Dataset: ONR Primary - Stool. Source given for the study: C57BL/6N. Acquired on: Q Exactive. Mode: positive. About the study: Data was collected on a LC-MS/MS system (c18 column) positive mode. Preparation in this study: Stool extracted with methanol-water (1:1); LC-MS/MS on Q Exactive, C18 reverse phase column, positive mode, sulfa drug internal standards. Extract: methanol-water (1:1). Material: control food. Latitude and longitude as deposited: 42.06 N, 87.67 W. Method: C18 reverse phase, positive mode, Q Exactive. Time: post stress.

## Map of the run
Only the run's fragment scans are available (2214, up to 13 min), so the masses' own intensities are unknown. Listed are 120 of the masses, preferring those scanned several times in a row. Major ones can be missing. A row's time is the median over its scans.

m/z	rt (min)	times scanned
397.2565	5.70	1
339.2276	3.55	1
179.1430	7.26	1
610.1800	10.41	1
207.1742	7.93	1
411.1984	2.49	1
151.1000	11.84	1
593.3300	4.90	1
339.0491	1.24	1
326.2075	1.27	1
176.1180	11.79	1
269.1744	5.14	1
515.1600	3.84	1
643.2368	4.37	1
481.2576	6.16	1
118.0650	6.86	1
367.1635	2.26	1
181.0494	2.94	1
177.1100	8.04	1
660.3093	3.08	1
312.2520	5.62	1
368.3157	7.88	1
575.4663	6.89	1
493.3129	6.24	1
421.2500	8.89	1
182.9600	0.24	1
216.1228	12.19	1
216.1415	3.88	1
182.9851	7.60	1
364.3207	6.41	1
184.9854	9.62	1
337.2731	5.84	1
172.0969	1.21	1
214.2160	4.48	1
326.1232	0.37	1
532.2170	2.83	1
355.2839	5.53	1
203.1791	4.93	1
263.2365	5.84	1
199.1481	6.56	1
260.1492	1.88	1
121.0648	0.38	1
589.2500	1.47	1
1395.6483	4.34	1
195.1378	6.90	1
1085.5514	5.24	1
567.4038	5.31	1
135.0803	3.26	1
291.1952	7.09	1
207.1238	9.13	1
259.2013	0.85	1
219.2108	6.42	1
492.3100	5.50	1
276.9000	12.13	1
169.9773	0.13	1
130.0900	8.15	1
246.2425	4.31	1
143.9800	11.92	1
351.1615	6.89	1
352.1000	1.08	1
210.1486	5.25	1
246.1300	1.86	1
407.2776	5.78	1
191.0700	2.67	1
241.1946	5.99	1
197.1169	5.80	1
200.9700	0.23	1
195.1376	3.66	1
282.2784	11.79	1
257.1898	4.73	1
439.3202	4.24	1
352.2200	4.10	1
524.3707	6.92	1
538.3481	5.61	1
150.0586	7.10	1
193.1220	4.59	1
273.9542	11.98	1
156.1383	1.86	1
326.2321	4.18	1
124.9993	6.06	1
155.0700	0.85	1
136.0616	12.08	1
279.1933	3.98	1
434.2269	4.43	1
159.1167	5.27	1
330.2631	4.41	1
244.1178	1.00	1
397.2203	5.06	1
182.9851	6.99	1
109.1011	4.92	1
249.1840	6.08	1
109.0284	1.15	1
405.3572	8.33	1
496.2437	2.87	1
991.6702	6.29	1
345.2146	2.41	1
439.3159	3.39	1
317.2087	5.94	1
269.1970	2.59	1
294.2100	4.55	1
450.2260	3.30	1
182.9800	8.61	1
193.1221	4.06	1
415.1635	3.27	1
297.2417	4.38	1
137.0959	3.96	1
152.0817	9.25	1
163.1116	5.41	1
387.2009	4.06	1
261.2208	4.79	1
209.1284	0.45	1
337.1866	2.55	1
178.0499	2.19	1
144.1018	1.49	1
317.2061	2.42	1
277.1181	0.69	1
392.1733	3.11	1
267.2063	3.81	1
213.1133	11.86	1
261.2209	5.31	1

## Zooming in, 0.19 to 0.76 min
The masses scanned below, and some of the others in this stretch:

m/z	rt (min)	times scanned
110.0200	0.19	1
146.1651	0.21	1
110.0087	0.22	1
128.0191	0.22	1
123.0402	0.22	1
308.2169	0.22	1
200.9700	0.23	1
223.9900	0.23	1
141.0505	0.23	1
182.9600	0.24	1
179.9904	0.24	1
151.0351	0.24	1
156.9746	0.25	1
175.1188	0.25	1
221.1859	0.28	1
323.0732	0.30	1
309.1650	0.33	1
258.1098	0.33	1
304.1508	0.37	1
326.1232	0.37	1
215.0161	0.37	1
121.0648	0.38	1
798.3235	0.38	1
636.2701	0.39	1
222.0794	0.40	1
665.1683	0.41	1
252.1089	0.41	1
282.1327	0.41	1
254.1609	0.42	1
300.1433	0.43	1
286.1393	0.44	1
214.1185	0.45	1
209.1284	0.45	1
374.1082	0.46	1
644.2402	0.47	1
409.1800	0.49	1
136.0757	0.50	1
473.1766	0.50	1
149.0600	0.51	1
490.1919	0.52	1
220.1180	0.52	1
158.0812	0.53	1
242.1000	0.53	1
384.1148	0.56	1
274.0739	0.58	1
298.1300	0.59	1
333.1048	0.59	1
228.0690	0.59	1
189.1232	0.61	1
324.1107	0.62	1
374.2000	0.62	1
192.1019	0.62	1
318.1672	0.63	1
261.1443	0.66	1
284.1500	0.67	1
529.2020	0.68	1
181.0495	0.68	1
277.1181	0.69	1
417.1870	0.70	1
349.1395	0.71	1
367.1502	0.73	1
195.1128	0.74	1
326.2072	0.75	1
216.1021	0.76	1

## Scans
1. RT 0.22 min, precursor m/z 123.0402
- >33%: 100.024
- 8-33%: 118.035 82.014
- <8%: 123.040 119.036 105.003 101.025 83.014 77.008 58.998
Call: Likely magnesium adduct ion: MgC4H7N2O+. Estimated probability 0.89.

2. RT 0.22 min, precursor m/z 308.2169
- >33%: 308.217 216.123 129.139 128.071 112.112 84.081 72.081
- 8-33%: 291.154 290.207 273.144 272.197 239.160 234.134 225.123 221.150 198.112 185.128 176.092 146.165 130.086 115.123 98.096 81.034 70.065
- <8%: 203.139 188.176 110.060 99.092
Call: C13H30N3O5+; most likely C13H29N3O5 as [M+H]+. No structure assigned. This scan alone may not settle the call. Estimated probability 0.86.
Peak assignments: 70.065: C4H8N+ | 72.081: C4H10N+ | 81.034: C5H5O+ | 84.081: C5H10N+ | 98.096: C6H12N+ | 99.092: C5H11N2+ | 110.060: C6H8NO+ | 112.112: C7H14N+ | 115.123: C6H15N2+ | 128.071: C6H10NO2+ | 129.139: C7H17N2+ | 130.086: C6H12NO2+ | 146.165: C7H20N3+ | 176.092: C7H14NO4+ | 188.176: C9H22N3O+ | 198.112: C10H16NO3+ | 203.139: C9H19N2O3+ | 216.123: C10H18NO4+ | 221.150: C9H21N2O4+ (loss of C4H9NO) | 234.134: C10H20NO5+ (loss of C3H10N2) | 239.160: C9H23N2O5+ (loss of C4H7N) | 272.197: C13H26N3O3+ (loss of 2 H2O) | 290.207: C13H28N3O4+ (loss of H2O) | 308.217: C13H30N3O5+ (precursor)

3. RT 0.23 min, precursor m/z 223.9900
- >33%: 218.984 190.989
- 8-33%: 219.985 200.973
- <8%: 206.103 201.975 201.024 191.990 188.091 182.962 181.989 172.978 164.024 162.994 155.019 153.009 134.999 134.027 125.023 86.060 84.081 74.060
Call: Likely metal adduct ion. Estimated probability 0.58.

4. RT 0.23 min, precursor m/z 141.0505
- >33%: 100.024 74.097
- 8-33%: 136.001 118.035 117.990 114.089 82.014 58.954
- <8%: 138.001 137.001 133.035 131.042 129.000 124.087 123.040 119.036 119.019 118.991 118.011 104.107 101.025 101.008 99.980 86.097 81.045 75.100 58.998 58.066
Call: Likely magnesium adduct ion: MgC4H9N2O2+. This scan alone may not settle the call. Estimated probability 0.75.

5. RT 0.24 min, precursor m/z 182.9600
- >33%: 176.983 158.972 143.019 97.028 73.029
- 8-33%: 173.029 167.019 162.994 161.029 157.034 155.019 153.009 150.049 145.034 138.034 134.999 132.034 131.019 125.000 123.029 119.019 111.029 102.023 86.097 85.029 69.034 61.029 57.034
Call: No confident formula. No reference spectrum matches.

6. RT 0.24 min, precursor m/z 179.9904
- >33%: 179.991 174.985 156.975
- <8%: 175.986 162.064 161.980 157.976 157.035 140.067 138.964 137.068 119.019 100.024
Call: Likely inorganic or metal-containing ion. Estimated probability 0.80.

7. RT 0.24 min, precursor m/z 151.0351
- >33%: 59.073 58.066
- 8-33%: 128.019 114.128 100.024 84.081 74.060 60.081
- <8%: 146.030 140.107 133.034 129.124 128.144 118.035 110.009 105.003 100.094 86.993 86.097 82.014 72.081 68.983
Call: Likely magnesium adduct ion: MgC5H7N2O2+. This scan alone may not settle the call. Estimated probability 0.77.

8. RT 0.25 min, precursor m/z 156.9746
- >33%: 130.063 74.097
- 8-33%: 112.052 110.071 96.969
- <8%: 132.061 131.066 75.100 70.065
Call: No confident formula. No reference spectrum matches.

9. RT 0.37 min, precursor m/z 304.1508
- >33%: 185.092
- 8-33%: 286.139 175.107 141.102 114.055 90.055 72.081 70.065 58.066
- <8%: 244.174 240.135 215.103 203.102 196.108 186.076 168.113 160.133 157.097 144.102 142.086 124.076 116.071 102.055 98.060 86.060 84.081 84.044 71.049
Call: Likely Nicotianamine, NC(CCNC(CCN1CCC1C(=O)O)C(=O)O)C(=O)O (C12H21N3O6, [M+H]+). Estimated probability 0.73.
Peak assignments: 58.066: C3H8N+ | 70.065: C4H8N+ | 72.081: C4H10N+ | 84.081: C5H10N+ | 90.055: C3H8NO2+ | 98.060: C5H8NO+ | 102.055: C4H8NO2+ | 114.055: C5H8NO2+ | 116.071: C5H10NO2+ | 124.076: C7H10NO+ | 141.102: C7H13N2O+ | 142.086: C7H12NO2+ | 144.102: C7H14NO2+ | 157.097: C7H13N2O2+ | 175.107: C7H15N2O3+ | 185.092: C8H13N2O3+ | 186.076: C8H12NO4+ | 196.108: C9H14N3O2+ | 215.103: C9H15N2O4+ (loss of C3H7NO2) | 240.135: C11H18N3O3+ (loss of CH2O2 + H2O) | 286.139: C12H20N3O5+ (loss of H2O)
Possible structures for C12H21N3O6 [M+H]+ (probability): 73% Nicotianamine, NC(CCNC(CCN1CCC1C(=O)O)C(=O)O)C(=O)O | 27% something else

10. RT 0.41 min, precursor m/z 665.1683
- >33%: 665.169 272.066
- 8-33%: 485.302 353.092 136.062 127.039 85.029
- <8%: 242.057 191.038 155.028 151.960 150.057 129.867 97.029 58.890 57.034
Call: C25H38KO18+; most likely C25H38O18 as [M+K]+. No structure assigned. This ion alone may not settle the call. Estimated probability 0.91.
Peak assignments: 57.034: C3H5O+ | 85.029: C4H5O2+ | 97.029: C5H5O2+ | 127.039: C6H7O3+ | 242.057: C14H10O4+• | 353.092: C9H21O14+ | 665.169: C25H38KO18+ (precursor)

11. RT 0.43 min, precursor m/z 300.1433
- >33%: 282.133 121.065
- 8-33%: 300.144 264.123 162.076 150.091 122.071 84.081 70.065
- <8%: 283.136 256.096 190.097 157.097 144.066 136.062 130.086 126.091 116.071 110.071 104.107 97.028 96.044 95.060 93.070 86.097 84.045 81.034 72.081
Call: C14H22NO6+; most likely C14H21NO6 as [M+H]+. No structure assigned. Estimated probability 0.97.
Peak assignments: 70.065: C4H8N+ | 72.081: C4H10N+ | 84.081: C5H10N+ | 121.065: C8H9O+ | 144.066: C6H10NO3+ | 150.091: C9H12NO+ | 162.076: C6H12NO4+ | 264.123: C14H18NO4+ (loss of 2 H2O) | 282.133: C14H20NO5+ (loss of H2O) | 300.144: C14H22NO6+ (precursor)
Possible structures for C14H21NO6 [M+H]+ (probability): 7% OCC1OC(O)(CNCCc2ccc(O)cc2)C(O)C1O (in silico) | 7% O=C(CNCCc1ccc(O)cc1)C(O)C(O)C(O)CO (in silico) | 86% something else

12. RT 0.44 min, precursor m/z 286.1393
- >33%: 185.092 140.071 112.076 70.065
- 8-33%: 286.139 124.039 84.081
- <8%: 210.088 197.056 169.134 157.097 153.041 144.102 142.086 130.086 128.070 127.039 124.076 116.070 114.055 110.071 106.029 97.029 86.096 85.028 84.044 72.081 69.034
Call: Comes out with scan 9, and together they fit one molecule, C12H21N3O6, as [M+H]+ there and [M+H-H2O]+ here. The ion is then C12H20N3O5+.
Peak assignments: 70.065: C4H8N+ | 72.081: C4H10N+ | 84.044: C4H6NO+ | 84.081: C5H10N+ | 85.028: C4H5O2+ | 86.096: C5H12N+ | 106.029: C6H4NO+ | 112.076: C6H10NO+ | 114.055: C5H8NO2+ | 116.070: C5H10NO2+ | 124.039: C6H6NO2+ | 140.071: C7H10NO2+ | 144.102: C7H14NO2+ | 157.097: C7H13N2O2+ | 169.134: C9H17N2O+ | 185.092: C8H13N2O3+ | 210.088: C9H12N3O3+ (loss of C3H8O2) | 286.139: C12H20N3O5+ (precursor)

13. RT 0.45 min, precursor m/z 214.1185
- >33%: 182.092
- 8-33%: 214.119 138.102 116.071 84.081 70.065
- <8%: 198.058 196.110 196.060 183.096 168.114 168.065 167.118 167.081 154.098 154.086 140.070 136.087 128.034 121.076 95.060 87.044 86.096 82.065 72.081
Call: C9H16N3O3+; most likely C9H15N3O3 as [M+H]+. No structure assigned. Estimated probability 0.84. Likely class: Carboxylic acids and derivatives.
Peak assignments: 70.065: C4H8N+ | 72.081: C4H10N+ | 84.081: C5H10N+ | 116.071: C5H10NO2+ (loss of C4H6N2O) | 121.076: C7H9N2+ (loss of C2H7NO3) | 138.102: C7H12N3+ (loss of C2H4O3) | 182.092: C8H12N3O2+ (loss of CH4O) | 214.119: C9H16N3O3+ (precursor)

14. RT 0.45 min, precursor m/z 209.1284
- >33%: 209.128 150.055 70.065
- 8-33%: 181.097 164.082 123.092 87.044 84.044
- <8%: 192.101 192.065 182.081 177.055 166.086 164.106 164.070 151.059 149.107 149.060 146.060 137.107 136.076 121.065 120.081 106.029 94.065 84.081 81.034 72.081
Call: Composition C11H17N2O2+; not identified further. Estimated probability 0.92.
Peak assignments: 70.065: C4H8N+ | 72.081: C4H10N+ | 81.034: C5H5O+ | 84.044: C4H6NO+ | 84.081: C5H10N+ | 87.044: C4H7O2+ | 94.065: C6H8N+ | 106.029: C6H4NO+ | 120.081: C8H10N+ (loss of C3H7NO2) | 121.065: C8H9O+ (loss of C3H8N2O) | 123.092: C7H11N2+ (loss of C4H6O2) | 136.076: C8H10NO+ (loss of C3H7NO) | 137.107: C8H13N2+ (loss of C3H4O2) | 146.060: C9H8NO+ | 149.060: C9H9O2+ (loss of C2H8N2) | 149.107: C9H13N2+ (loss of C2H4O2) | 150.055: C8H8NO2+ (loss of C3H9N) | 164.070: C9H10NO2+ (loss of C2H7N) | 164.106: C10H14NO+ (loss of CH3NO) | 181.097: C9H13N2O2+ (loss of C2H4) | 192.101: C11H14NO2+ (loss of NH3) | 209.128: C11H17N2O2+ (precursor)

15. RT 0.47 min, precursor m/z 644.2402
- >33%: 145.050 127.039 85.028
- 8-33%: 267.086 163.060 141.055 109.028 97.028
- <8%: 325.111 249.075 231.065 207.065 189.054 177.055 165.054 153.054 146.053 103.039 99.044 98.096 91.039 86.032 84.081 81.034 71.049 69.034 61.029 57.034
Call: Elutes with scan 10, and together they fit one molecule, C25H38O18, as [M+K]+ there and [M+NH4]+ here. So this ion is probably C25H42NO18+.
Peak assignments: 61.029: C2H5O2+ | 69.034: C4H5O+ | 85.028: C4H5O2+ | 91.039: C3H7O3+ | 97.028: C5H5O2+ | 109.028: C6H5O2+ | 127.039: C6H7O3+ | 141.055: C7H9O3+ | 145.050: C6H9O4+ | 163.060: C6H11O5+ | 177.055: C10H9O3+ | 207.065: C11H11O4+ | 267.086: C13H15O6+
Possible structures for C25H38O18 [M+NH4]+ (probability): 7% COc1cc(O)ccc1OC1OC(COC2OC(COC3OC(CO)C(O)C(O)C3O)C(O)C(O)C2O)C(O)C(O)C1O | 7% COc1cc(OC2OC(COC3OC(COC4OC(CO)C(O)C(O)C4O)C(O)C(O)C3O)C(O)C(O)C2O)ccc1O | 6% COc1ccc(OC2OC(COC3OC(COC4OC(CO)C(O)C(O)C4O)C(O)C(O)C3O)C(O)C(O)C2O)cc1O | 80% something else

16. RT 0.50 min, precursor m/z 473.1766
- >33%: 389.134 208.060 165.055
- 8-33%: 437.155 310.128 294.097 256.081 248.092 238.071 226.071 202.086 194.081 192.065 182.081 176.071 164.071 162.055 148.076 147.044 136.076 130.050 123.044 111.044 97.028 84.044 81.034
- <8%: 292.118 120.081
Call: C20H29N2O11+; most likely C20H28N2O11 as [M+H]+. No structure assigned. Estimated probability 0.99.
Peak assignments: 81.034: C5H5O+ | 84.044: C4H6NO+ | 97.028: C5H5O2+ | 111.044: C6H7O2+ | 120.081: C8H10N+ | 123.044: C7H7O2+ | 130.050: C5H8NO3+ | 136.076: C8H10NO+ | 147.044: C9H7O2+ | 148.076: C9H10NO+ | 162.055: C9H8NO2+ | 164.071: C9H10NO2+ | 165.055: C9H9O3+ | 176.071: C10H10NO2+ | 182.081: C9H12NO3+ | 192.065: C10H10NO3+ | 194.081: C10H12NO3+ | 202.086: C12H12NO2+ | 208.060: C10H10NO4+ | 226.071: C10H12NO5+ | 238.071: C11H12NO5+ | 248.092: C13H14NO4+ | 256.081: C11H14NO6+ | 292.118: C15H18NO5+ | 294.097: C14H16NO6+ | 310.128: C15H20NO6+ | 389.134: C19H21N2O7+ | 437.155: C20H25N2O9+ (loss of 2 H2O)
Possible structures for C20H28N2O11 [M+H]+ (probability): 12% O=C(CCC(NCC(=O)C(O)C(O)C(O)CO)C(=O)O)NC(Cc1ccc(O)cc1)C(=O)O (in silico) | 88% something else

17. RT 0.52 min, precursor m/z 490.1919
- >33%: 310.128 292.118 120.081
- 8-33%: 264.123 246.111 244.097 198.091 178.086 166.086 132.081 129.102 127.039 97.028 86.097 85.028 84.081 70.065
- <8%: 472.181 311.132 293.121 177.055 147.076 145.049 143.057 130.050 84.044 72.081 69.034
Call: Composition C21H32NO12+; not identified further. Estimated probability 1.00.
Peak assignments: 69.034: C4H5O+ | 70.065: C4H8N+ | 72.081: C4H10N+ | 84.044: C4H6NO+ | 84.081: C5H10N+ | 85.028: C4H5O2+ | 86.097: C5H12N+ | 97.028: C5H5O2+ | 120.081: C8H10N+ | 127.039: C6H7O3+ | 132.081: C9H10N+ | 145.049: C6H9O4+ | 166.086: C9H12NO2+ | 177.055: C10H9O3+ | 178.086: C10H12NO2+ | 198.091: C13H12NO+ | 244.097: C14H14NO3+ | 264.123: C14H18NO4+ | 292.118: C15H18NO5+ | 310.128: C15H20NO6+ | 472.181: C21H30NO11+ (loss of H2O)

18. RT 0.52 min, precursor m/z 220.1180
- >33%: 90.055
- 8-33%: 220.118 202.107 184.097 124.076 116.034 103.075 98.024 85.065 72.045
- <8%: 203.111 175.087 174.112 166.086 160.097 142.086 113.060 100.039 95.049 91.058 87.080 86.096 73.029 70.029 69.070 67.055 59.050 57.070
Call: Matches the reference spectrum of pantothenic acid. Formula C9H17NO5, ion [M+H]+, structure CC(C)(CO)C(O)C(=O)NCCC(=O)O.
Peak assignments: 57.070: C4H9+ | 59.050: C3H7O+ | 67.055: C5H7+ | 69.070: C5H9+ | 70.029: C3H4NO+ | 72.045: C3H6NO+ | 73.029: C3H5O2+ | 85.065: C5H9O+ | 86.096: C5H12N+ | 87.080: C5H11O+ | 90.055: C3H8NO2+ | 95.049: C6H7O+ | 98.024: C4H4NO2+ | 100.039: C4H6NO2+ | 103.075: C5H11O2+ | 113.060: C6H9O2+ | 116.034: C4H6NO3+ | 124.076: C7H10NO+ | 142.086: C7H12NO2+ (loss of C2H6O3) | 160.097: C7H14NO3+ (loss of C2H4O2) | 166.086: C9H12NO2+ (loss of 3 H2O) | 174.112: C8H16NO3+ (loss of CH2O2) | 184.097: C9H14NO3+ (loss of 2 H2O) | 202.107: C9H16NO4+ (loss of H2O) | 220.118: C9H18NO5+ (precursor)

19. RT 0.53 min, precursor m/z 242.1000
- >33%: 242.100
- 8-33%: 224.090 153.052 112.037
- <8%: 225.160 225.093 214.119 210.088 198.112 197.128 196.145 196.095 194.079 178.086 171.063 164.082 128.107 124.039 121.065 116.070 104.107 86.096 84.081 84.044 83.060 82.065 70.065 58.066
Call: Appears at about the same time as scan 18, and together they fit one molecule, C9H17NO5, as [M+H]+ there and [M+Na]+ here. Level 3: C9H17NO5 | [M+Na]+ | pantothenic acid or isomer | C(=O)(O)CCNC(=O)C(O)C(C)(C)CO.
Peak assignments: 112.037: C3H7NNaO2+ | 153.052: C6H10NaO3+ (loss of C3H7NO2) | 171.063: C6H12NaO4+ (loss of C3H5NO) | 194.079: C8H13NNaO3+ (loss of CH4O2) | 224.090: C9H15NNaO4+ (loss of H2O) | 242.100: C9H17NNaO5+ (precursor)

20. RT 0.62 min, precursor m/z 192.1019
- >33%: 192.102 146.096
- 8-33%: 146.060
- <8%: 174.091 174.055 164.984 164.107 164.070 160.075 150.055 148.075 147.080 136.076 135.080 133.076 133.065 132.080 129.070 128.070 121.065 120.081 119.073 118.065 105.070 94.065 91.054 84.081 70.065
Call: Composition C11H14NO2+; not identified further. Estimated probability 0.99.
Peak assignments: 70.065: C4H8N+ | 84.081: C5H10N+ | 91.054: C7H7+ | 94.065: C6H8N+ (loss of C5H6O2) | 105.070: C8H9+ (loss of C3H5NO2) | 118.065: C8H8N+ (loss of C3H6O2) | 120.081: C8H10N+ (loss of C3H4O2) | 121.065: C8H9O+ (loss of C3H5NO) | 133.065: C9H9O+ (loss of C2H5NO) | 136.076: C8H10NO+ (loss of C3H4O) | 146.060: C9H8NO+ (loss of C2H6O) | 146.096: C10H12N+ (loss of CH2O2) | 150.055: C8H8NO2+ (loss of C3H6) | 160.075: C10H10NO+ (loss of CH4O) | 164.070: C9H10NO2+ (loss of C2H4) | 174.091: C11H12NO+ (loss of H2O) | 192.102: C11H14NO2+ (precursor)

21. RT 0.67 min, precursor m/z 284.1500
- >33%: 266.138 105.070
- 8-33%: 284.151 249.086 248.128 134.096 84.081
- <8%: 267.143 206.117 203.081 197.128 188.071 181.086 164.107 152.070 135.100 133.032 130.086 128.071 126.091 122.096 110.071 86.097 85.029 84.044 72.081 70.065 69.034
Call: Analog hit: a known compound | OCC(O)C(O)C(O)C(CO)NCCc1ccccc1 | [M+H]+ | delta -2.0157 | -H2. That gives C14H21NO5 ([M+H]+). Treat the relationship as a lead only.
Peak assignments: 105.070: C8H9+ | 122.096: C8H12N+ | 134.096: C9H12N+ | 164.107: C10H14NO+ | 248.128: C14H18NO3+ (loss of 2 H2O) | 266.138: C14H20NO4+ (loss of H2O) | 284.151: C14H22NO5+ (precursor)

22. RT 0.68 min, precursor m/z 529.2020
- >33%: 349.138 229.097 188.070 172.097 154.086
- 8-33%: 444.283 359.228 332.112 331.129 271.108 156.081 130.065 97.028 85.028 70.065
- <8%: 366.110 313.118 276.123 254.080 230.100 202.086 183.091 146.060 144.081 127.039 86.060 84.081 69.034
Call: C23H33N2O12+; most likely C23H32N2O12 as [M+H]+. No structure assigned. Estimated probability 0.98.
Peak assignments: 69.034: C4H5O+ | 70.065: C4H8N+ | 84.081: C5H10N+ | 85.028: C4H5O2+ | 86.060: C4H8NO+ | 97.028: C5H5O2+ | 127.039: C6H7O3+ | 130.065: C9H8N+ | 144.081: C10H10N+ | 146.060: C9H8NO+ | 154.086: C8H12NO2+ | 156.081: C11H10N+ | 172.097: C8H14NO3+ | 183.091: C12H11N2+ | 188.070: C11H10NO2+ | 202.086: C12H12NO2+ | 229.097: C13H13N2O2+ | 254.080: C15H12NO3+ | 271.108: C15H15N2O3+ | 276.123: C15H18NO4+ | 331.129: C17H19N2O5+ | 332.112: C17H18NO6+ | 349.138: C17H21N2O6+

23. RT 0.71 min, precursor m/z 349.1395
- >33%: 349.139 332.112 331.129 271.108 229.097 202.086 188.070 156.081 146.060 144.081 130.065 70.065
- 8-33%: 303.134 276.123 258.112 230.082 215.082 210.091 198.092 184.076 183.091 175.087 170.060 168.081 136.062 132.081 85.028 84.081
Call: Composition C17H21N2O6+; not identified further. Estimated probability 1.00.
Peak assignments: 70.065: C4H8N+ | 84.081: C5H10N+ | 85.028: C4H5O2+ | 130.065: C9H8N+ | 132.081: C9H10N+ | 136.062: C7H8N2O+• | 144.081: C10H10N+ | 146.060: C9H8NO+ | 156.081: C11H10N+ | 168.081: C12H10N+ | 170.060: C11H8NO+ | 175.087: C10H11N2O+ | 183.091: C12H11N2+ | 184.076: C12H10NO+ | 188.070: C11H10NO2+ | 198.092: C13H12NO+ | 202.086: C12H12NO2+ | 210.091: C14H12NO+ | 215.082: C12H11N2O2+ | 229.097: C13H13N2O2+ | 230.082: C13H12NO3+ | 258.112: C15H16NO3+ (loss of C2H5NO3) | 271.108: C15H15N2O3+ (loss of C2H6O3) | 276.123: C15H18NO4+ (loss of C2H3NO2) | 303.134: C16H19N2O4+ (loss of CH2O2) | 331.129: C17H19N2O5+ (loss of H2O) | 332.112: C17H18NO6+ (loss of NH3) | 349.139: C17H21N2O6+ (precursor)

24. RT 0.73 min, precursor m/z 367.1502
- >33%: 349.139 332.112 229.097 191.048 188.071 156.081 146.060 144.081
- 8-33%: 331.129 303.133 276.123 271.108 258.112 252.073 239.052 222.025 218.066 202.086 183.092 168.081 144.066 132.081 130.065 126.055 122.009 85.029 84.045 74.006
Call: [M+H]+ of C17H22N2O7; probably 1-beta-D-Glucopyranosyl-L-tryptophan, NC(Cc1cn(C2OC(CO)C(O)C(O)C2O)c2ccccc12)C(=O)O or a near isomer. Estimated probability 0.83.
Peak assignments: 84.045: C4H6NO+ | 85.029: C4H5O2+ | 122.009: C2H4NO5+ | 126.055: C6H8NO2+ | 130.065: C9H8N+ | 132.081: C9H10N+ | 144.066: C6H10NO3+ | 144.081: C10H10N+ | 146.060: C9H8NO+ | 156.081: C11H10N+ | 168.081: C12H10N+ | 183.092: C12H11N2+ | 188.071: C11H10NO2+ | 202.086: C12H12NO2+ | 218.066: C8H12NO6+ | 229.097: C13H13N2O2+ | 258.112: C15H16NO3+ | 271.108: C15H15N2O3+ | 276.123: C15H18NO4+ (loss of C2H5NO3) | 303.133: C16H19N2O4+ (loss of CH2O2 + H2O) | 331.129: C17H19N2O5+ (loss of 2 H2O) | 332.112: C17H18NO6+ (loss of H2O + NH3) | 349.139: C17H21N2O6+ (loss of H2O)

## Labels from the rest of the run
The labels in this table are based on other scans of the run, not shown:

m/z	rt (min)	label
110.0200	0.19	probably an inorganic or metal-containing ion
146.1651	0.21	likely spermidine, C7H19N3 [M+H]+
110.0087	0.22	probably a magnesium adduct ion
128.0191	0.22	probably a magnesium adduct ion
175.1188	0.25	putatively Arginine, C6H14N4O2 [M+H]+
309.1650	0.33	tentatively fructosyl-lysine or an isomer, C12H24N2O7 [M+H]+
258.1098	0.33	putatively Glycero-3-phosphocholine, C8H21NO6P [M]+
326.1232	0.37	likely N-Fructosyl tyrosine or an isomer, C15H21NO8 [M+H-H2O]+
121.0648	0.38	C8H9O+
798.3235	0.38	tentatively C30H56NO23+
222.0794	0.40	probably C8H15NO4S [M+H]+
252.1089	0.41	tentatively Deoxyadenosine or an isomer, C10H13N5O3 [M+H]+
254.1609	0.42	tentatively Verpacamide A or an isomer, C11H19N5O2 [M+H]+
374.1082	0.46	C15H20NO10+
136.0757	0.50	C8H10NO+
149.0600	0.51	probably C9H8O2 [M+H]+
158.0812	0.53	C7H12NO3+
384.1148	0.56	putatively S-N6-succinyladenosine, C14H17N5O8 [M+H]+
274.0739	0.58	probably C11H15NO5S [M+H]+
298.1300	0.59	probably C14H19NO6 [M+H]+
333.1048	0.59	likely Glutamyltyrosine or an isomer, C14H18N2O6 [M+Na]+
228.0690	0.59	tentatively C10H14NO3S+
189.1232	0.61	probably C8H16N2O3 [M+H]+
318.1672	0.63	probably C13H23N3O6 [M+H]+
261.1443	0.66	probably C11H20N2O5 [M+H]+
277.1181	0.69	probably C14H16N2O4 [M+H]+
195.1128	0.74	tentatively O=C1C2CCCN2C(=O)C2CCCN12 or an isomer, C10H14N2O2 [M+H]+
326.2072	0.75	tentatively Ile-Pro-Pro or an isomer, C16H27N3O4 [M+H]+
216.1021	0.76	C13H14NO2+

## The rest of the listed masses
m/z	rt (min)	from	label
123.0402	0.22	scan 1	probably a magnesium adduct ion
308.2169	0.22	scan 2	probably C13H29N3O5 [M+H]+
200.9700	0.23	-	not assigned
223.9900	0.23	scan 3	probably a metal adduct ion
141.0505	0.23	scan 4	probably a magnesium adduct ion
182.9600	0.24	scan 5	not assigned
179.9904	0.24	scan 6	probably an inorganic or metal-containing ion
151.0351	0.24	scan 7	probably a magnesium adduct ion
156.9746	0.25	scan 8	not assigned
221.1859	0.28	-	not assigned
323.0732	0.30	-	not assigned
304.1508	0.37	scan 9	likely Nicotianamine, C12H21N3O6 [M+H]+
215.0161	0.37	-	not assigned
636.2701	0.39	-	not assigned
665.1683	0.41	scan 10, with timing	probably [M+K]+ of the molecule that gives 644.2402 (C25H38O18)
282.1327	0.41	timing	probably [M+H-H2O]+ of the molecule that gives 300.1433 (C14H21NO6)
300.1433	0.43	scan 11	probably C14H21NO6 [M+H]+
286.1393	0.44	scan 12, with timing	probably [M+H-H2O]+ of the molecule that gives 304.1508 (likely Nicotianamine)
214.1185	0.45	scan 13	probably C9H15N3O3 [M+H]+
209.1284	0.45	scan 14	C11H17N2O2+
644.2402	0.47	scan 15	probably C25H38O18 [M+NH4]+
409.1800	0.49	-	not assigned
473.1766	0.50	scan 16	probably C20H28N2O11 [M+H]+
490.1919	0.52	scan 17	C21H32NO12+
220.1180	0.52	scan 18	putatively pantothenic acid, C9H17NO5 [M+H]+
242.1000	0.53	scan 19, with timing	probably [M+Na]+ of the molecule that gives 220.1180 (putatively pantothenic acid)
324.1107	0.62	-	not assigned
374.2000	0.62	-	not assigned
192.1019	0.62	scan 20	C11H14NO2+
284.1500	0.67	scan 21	probably C14H21NO5 [M+H]+
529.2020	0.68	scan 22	probably C23H32N2O12 [M+H]+
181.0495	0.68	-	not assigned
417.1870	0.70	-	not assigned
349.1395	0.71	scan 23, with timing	probably [M+H-H2O]+ of the molecule that gives 367.1502 (likely 1-beta-D-Glucopyranosyl-L-tryptophan or an isomer)
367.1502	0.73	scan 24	likely 1-beta-D-Glucopyranosyl-L-tryptophan or an isomer, C17H22N2O7 [M+H]+

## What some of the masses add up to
- At 0.37 min, 2 masses probably come from one molecule, likely Nicotianamine (C12H21N3O6): 304.1508 [M+H]+ and 286.1393 [M+H-H2O]+.
- At 0.43 min, 2 masses probably come from one molecule, C14H21NO6: 300.1433 [M+H]+ and 282.1327 [M+H-H2O]+.
- At 0.47 min, 2 masses probably come from one molecule, C25H38O18: 644.2402 [M+NH4]+ and 665.1683 [M+K]+.
- At 0.52 min, 2 masses probably come from one molecule, putatively pantothenic acid (C9H17NO5): 220.1180 [M+H]+ and 242.1000 [M+Na]+.
- At 0.73 min, 2 masses probably come from one molecule, likely 1-beta-D-Glucopyranosyl-L-tryptophan or an isomer (C17H22N2O7): 367.1502 [M+H]+ and 349.1395 [M+H-H2O]+.